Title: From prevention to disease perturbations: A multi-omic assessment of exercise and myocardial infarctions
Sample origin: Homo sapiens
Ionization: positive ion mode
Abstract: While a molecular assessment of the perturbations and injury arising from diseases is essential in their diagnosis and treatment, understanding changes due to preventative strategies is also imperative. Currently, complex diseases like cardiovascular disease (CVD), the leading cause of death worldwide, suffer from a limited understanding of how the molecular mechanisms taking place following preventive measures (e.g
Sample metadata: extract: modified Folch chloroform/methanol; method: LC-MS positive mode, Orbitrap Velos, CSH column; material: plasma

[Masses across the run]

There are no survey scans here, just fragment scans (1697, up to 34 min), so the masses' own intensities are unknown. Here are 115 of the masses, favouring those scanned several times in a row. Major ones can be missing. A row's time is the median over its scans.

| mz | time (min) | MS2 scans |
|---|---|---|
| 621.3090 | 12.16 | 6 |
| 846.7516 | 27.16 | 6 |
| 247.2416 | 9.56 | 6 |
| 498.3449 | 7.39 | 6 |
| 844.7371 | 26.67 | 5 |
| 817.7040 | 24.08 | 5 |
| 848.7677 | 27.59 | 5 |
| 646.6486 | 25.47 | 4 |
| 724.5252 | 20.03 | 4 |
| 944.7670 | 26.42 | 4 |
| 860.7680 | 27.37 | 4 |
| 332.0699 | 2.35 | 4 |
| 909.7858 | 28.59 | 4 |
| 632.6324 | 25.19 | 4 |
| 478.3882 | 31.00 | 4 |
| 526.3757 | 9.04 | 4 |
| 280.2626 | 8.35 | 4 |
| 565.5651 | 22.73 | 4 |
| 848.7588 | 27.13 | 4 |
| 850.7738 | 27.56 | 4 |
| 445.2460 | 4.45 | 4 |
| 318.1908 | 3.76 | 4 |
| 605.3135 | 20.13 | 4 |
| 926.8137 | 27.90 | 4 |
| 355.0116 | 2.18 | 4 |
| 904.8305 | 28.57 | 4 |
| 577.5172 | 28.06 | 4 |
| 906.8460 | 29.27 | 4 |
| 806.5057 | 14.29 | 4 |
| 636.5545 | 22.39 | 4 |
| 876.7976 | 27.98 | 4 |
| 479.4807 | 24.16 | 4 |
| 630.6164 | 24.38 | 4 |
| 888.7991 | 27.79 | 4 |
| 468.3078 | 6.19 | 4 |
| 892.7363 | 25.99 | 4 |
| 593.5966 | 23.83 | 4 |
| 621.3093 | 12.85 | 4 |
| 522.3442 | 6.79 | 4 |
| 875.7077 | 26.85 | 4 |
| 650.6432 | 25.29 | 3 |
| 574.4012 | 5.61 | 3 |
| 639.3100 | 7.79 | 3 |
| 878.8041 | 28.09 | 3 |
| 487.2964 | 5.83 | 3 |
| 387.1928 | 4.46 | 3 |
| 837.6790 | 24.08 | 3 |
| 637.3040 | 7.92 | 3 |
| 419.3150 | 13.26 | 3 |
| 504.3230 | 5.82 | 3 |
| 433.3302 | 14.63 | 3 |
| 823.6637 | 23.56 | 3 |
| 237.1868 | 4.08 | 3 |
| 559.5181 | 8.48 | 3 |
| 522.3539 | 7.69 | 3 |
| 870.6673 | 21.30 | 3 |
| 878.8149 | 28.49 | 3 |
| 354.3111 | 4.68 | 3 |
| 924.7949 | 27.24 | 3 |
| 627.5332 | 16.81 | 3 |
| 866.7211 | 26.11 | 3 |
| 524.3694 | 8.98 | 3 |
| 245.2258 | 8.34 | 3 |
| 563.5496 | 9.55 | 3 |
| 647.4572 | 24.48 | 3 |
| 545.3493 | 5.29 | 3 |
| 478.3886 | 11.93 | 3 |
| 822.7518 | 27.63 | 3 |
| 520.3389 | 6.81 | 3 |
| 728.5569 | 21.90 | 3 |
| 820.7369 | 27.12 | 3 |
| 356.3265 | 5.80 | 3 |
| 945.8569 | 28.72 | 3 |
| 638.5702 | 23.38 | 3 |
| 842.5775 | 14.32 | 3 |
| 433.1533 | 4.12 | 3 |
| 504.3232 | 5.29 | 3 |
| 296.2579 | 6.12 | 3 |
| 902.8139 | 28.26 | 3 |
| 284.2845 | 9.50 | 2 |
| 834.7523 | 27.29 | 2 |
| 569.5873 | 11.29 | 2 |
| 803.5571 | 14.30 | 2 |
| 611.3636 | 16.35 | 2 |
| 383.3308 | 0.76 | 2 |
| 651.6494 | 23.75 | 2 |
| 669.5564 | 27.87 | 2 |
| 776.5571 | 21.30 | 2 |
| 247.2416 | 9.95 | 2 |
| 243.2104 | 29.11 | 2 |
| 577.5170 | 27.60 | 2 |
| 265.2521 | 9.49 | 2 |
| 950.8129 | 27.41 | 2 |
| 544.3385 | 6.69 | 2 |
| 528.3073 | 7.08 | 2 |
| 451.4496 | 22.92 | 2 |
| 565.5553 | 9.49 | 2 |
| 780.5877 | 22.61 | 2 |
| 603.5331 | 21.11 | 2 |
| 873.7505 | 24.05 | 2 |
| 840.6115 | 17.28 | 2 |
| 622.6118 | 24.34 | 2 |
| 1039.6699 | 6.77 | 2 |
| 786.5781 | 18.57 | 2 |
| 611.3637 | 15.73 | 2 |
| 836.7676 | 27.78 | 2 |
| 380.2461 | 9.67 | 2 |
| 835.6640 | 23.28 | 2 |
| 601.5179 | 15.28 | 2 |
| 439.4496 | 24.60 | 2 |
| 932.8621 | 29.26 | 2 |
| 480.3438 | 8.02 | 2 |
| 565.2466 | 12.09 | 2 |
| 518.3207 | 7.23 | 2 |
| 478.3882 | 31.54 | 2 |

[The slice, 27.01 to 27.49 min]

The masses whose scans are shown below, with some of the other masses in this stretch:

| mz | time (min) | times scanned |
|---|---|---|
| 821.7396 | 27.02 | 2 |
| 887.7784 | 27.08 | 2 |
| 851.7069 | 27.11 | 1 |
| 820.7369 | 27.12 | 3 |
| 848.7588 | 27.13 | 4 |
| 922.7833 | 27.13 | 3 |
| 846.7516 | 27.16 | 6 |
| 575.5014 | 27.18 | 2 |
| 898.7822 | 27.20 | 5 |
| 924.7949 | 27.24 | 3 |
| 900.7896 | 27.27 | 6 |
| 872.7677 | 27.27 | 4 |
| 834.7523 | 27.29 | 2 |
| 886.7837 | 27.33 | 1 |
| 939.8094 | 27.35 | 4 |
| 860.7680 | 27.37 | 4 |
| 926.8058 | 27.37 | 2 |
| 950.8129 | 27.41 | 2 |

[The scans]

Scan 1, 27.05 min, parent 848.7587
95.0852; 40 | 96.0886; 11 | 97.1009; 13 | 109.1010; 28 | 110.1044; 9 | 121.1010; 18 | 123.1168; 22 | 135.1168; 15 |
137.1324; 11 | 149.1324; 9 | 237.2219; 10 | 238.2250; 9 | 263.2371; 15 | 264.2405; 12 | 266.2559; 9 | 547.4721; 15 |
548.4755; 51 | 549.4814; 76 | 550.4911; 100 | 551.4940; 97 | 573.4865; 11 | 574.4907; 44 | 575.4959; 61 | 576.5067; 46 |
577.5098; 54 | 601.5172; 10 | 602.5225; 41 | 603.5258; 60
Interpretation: Ion formula C53H100NO6+; adduct and structure open. The selected precursor is its M+2 isotope peak.

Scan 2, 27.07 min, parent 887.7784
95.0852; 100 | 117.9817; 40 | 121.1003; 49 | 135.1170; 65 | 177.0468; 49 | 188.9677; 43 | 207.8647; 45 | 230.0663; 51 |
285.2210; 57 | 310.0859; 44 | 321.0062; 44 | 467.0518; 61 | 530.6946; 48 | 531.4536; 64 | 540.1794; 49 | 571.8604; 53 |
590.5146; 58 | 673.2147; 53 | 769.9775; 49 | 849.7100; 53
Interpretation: Tentative composition C55H103N2O6+. This ion alone may not settle the call.

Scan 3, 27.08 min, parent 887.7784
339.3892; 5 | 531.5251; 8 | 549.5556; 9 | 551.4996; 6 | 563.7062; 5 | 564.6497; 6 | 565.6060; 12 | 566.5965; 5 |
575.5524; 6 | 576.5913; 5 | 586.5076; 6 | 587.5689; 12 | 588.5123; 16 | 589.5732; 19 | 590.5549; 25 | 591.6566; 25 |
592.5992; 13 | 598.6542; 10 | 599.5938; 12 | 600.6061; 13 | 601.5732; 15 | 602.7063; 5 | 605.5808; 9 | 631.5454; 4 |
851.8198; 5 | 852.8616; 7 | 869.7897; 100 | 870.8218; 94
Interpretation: Tentative composition C55H103N2O6+. This ion alone may not settle the call.

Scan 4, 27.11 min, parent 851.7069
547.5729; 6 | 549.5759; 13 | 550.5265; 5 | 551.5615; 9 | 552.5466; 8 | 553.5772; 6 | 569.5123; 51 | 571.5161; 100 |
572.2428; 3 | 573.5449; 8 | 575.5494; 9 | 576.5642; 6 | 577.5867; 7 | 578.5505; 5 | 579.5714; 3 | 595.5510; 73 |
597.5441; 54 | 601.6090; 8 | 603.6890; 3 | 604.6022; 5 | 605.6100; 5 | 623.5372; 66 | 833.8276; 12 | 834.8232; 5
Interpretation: Ion formula C53H96NaO6+; adduct and structure open. A better scan would help confirm this.

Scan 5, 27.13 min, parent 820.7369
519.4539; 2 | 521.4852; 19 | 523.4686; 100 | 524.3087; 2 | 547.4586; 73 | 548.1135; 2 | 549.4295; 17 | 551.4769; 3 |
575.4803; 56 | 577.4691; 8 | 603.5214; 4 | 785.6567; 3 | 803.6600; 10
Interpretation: Ion formula C51H98NO6+; adduct and structure open. A better scan would help confirm this.

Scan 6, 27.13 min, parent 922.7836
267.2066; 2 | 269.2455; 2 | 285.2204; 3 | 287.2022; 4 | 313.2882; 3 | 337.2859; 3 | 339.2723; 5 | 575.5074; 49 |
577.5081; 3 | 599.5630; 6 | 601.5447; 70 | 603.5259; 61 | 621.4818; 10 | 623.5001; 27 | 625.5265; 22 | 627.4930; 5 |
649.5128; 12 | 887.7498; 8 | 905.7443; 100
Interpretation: Ion formula C59H104NO6+; adduct and structure open.

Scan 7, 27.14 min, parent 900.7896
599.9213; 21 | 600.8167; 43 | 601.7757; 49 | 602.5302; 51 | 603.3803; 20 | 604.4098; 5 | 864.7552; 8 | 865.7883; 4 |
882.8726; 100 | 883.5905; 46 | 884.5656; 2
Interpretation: Tentative composition C57H104NO6+. The selected precursor is its M+2 isotope peak.

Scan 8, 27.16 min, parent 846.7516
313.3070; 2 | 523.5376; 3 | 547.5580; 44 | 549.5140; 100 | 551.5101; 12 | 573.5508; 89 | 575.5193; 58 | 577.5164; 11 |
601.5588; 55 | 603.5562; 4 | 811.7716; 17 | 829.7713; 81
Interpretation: Ion formula C53H100NO6+; adduct and structure open. A better scan would help confirm this.

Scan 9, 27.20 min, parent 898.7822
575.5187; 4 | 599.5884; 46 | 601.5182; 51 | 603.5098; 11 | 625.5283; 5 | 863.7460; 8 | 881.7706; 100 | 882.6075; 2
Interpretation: Ion formula C57H104NO6+; adduct and structure open. A better scan would help confirm this. Some main peaks are unassigned, so the spectrum may be mixed.

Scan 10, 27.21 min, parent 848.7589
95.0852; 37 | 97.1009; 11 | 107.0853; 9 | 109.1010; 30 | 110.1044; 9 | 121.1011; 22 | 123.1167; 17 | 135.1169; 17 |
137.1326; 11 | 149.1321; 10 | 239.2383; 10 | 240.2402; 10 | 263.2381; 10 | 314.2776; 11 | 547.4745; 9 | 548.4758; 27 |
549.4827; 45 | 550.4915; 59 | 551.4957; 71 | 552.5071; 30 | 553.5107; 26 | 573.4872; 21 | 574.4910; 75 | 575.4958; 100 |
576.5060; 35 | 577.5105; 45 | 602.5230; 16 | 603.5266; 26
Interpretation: Tentative composition C53H100NO6+. The selected precursor is its M+2 isotope peak.

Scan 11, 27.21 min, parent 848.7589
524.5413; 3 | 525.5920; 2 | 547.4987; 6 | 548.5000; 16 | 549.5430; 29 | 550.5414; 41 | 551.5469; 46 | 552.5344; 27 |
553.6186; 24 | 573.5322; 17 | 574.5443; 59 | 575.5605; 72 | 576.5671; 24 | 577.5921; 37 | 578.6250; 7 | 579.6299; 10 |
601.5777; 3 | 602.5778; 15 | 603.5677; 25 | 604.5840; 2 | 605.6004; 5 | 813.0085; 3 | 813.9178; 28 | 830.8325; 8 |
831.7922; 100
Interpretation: Tentative composition C53H100NO6+. The selected precursor is its M+2 isotope peak.

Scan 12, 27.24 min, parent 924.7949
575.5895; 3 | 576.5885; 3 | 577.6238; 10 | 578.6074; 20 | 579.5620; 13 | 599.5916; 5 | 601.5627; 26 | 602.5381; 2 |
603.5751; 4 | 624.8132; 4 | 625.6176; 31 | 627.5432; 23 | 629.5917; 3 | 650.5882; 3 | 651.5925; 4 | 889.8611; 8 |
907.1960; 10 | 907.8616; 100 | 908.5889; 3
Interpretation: Tentative composition C59H106NO6+. A better scan would help confirm this.

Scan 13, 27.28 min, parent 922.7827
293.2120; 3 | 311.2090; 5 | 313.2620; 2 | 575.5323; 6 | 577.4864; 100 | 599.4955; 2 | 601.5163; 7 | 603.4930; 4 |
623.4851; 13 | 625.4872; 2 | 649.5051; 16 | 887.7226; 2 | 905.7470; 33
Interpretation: Tentative composition C59H104NO6+. A better scan would help confirm this. Estimated probability 0.78.
Fragment ions:
649.5051: C42H67NO4+•
601.5163: C39H69O4+
577.4864: C39H63NO2+•

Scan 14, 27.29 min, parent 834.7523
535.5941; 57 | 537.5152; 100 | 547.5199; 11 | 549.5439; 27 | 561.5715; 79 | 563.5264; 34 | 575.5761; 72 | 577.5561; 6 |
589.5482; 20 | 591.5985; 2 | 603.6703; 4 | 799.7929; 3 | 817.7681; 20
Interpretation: Tentative composition C52H100NO6+.

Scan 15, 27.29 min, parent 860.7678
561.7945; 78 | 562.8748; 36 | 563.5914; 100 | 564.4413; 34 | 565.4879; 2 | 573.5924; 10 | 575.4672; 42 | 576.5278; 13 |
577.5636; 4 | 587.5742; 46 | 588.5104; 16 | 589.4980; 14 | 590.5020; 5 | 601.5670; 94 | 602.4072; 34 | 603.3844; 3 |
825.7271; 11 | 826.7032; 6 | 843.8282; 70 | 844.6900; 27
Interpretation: Tentative composition C54H102NO6+. Some main peaks are unassigned, so the spectrum may be mixed.

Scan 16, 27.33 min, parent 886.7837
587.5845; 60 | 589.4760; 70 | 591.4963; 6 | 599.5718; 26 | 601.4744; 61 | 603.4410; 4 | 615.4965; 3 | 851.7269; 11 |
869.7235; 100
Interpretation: Tentative composition C56H104NO6+.

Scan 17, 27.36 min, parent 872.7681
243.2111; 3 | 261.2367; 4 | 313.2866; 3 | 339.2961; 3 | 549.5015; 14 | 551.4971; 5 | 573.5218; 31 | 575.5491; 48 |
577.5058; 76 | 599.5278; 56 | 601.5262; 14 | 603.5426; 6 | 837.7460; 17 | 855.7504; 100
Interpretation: Ion formula C55H102NO6+; adduct and structure open.

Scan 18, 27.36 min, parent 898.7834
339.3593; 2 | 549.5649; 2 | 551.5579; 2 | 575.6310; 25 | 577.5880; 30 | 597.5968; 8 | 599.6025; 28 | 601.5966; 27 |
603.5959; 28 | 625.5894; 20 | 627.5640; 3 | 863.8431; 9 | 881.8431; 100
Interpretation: Tentative composition C57H104NO6+.

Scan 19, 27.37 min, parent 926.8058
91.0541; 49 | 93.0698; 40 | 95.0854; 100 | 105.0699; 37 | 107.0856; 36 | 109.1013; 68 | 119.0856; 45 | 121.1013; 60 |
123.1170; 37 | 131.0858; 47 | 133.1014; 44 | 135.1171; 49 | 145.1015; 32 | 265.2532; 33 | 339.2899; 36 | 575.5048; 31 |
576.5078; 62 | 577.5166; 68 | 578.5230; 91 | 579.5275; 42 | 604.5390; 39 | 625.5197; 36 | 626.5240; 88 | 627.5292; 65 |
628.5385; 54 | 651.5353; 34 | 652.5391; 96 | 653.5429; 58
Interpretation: Tentative composition C59H106NO6+.

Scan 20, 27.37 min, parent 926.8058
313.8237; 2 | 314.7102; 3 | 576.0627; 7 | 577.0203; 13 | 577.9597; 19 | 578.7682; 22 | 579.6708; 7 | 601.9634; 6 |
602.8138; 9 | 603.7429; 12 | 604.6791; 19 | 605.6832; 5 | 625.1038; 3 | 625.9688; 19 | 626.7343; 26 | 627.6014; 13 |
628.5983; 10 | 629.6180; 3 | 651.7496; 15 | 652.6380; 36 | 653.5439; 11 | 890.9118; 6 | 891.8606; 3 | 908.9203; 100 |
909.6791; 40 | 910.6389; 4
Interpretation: Tentative composition C59H106NO6+. The selected precursor is its M+2 isotope peak.

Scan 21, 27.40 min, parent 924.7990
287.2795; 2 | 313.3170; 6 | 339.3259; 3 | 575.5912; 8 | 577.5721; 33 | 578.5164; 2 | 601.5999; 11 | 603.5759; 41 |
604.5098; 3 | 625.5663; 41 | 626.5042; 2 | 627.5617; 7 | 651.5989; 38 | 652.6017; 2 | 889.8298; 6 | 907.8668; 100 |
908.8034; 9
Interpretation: Tentative composition C59H106NO6+. A better scan would help confirm this.

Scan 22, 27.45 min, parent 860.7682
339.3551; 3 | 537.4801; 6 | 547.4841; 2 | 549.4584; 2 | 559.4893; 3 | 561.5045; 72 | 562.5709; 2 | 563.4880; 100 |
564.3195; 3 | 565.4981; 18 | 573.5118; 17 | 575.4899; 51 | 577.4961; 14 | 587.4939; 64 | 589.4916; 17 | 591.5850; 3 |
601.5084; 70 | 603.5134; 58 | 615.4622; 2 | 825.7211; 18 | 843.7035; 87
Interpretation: Tentative composition C54H102NO6+.

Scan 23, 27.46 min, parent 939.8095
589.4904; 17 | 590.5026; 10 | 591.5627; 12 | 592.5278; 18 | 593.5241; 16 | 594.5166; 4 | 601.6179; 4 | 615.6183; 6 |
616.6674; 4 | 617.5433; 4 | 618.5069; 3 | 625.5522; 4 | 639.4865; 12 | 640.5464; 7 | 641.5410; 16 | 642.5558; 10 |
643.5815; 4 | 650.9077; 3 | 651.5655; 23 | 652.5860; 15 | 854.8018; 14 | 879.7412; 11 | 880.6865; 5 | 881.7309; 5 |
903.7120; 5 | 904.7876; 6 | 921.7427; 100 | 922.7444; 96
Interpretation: Tentative composition C59H107N2O6+. This ion alone may not settle the call.

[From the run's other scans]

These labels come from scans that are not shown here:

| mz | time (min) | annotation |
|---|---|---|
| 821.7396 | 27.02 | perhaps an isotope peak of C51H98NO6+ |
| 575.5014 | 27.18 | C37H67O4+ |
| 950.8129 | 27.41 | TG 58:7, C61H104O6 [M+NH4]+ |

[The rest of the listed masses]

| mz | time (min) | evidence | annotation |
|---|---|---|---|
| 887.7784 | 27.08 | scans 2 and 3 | tentatively C55H103N2O6+ |
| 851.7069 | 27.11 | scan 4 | probably C53H96NaO6+ |
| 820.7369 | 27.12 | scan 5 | probably C51H98NO6+ |
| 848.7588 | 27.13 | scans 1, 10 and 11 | perhaps an isotope peak of C53H100NO6+ |
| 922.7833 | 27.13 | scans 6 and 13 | probably C59H104NO6+ |
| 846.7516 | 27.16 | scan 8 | probably C53H100NO6+ |
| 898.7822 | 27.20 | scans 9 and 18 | probably C57H104NO6+ (the spectrum may be mixed) |
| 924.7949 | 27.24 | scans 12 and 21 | tentatively C59H106NO6+ |
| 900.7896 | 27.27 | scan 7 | perhaps an isotope peak of C57H104NO6+ |
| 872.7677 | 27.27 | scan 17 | probably C55H102NO6+ |
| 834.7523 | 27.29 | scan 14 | tentatively C52H100NO6+ |
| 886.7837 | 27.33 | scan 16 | tentatively C56H104NO6+ |
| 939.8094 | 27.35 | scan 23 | tentatively C59H107N2O6+ |
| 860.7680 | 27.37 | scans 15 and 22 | tentatively C54H102NO6+ (the spectrum may be mixed) |
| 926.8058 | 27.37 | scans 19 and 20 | perhaps an isotope peak of C59H106NO6+ |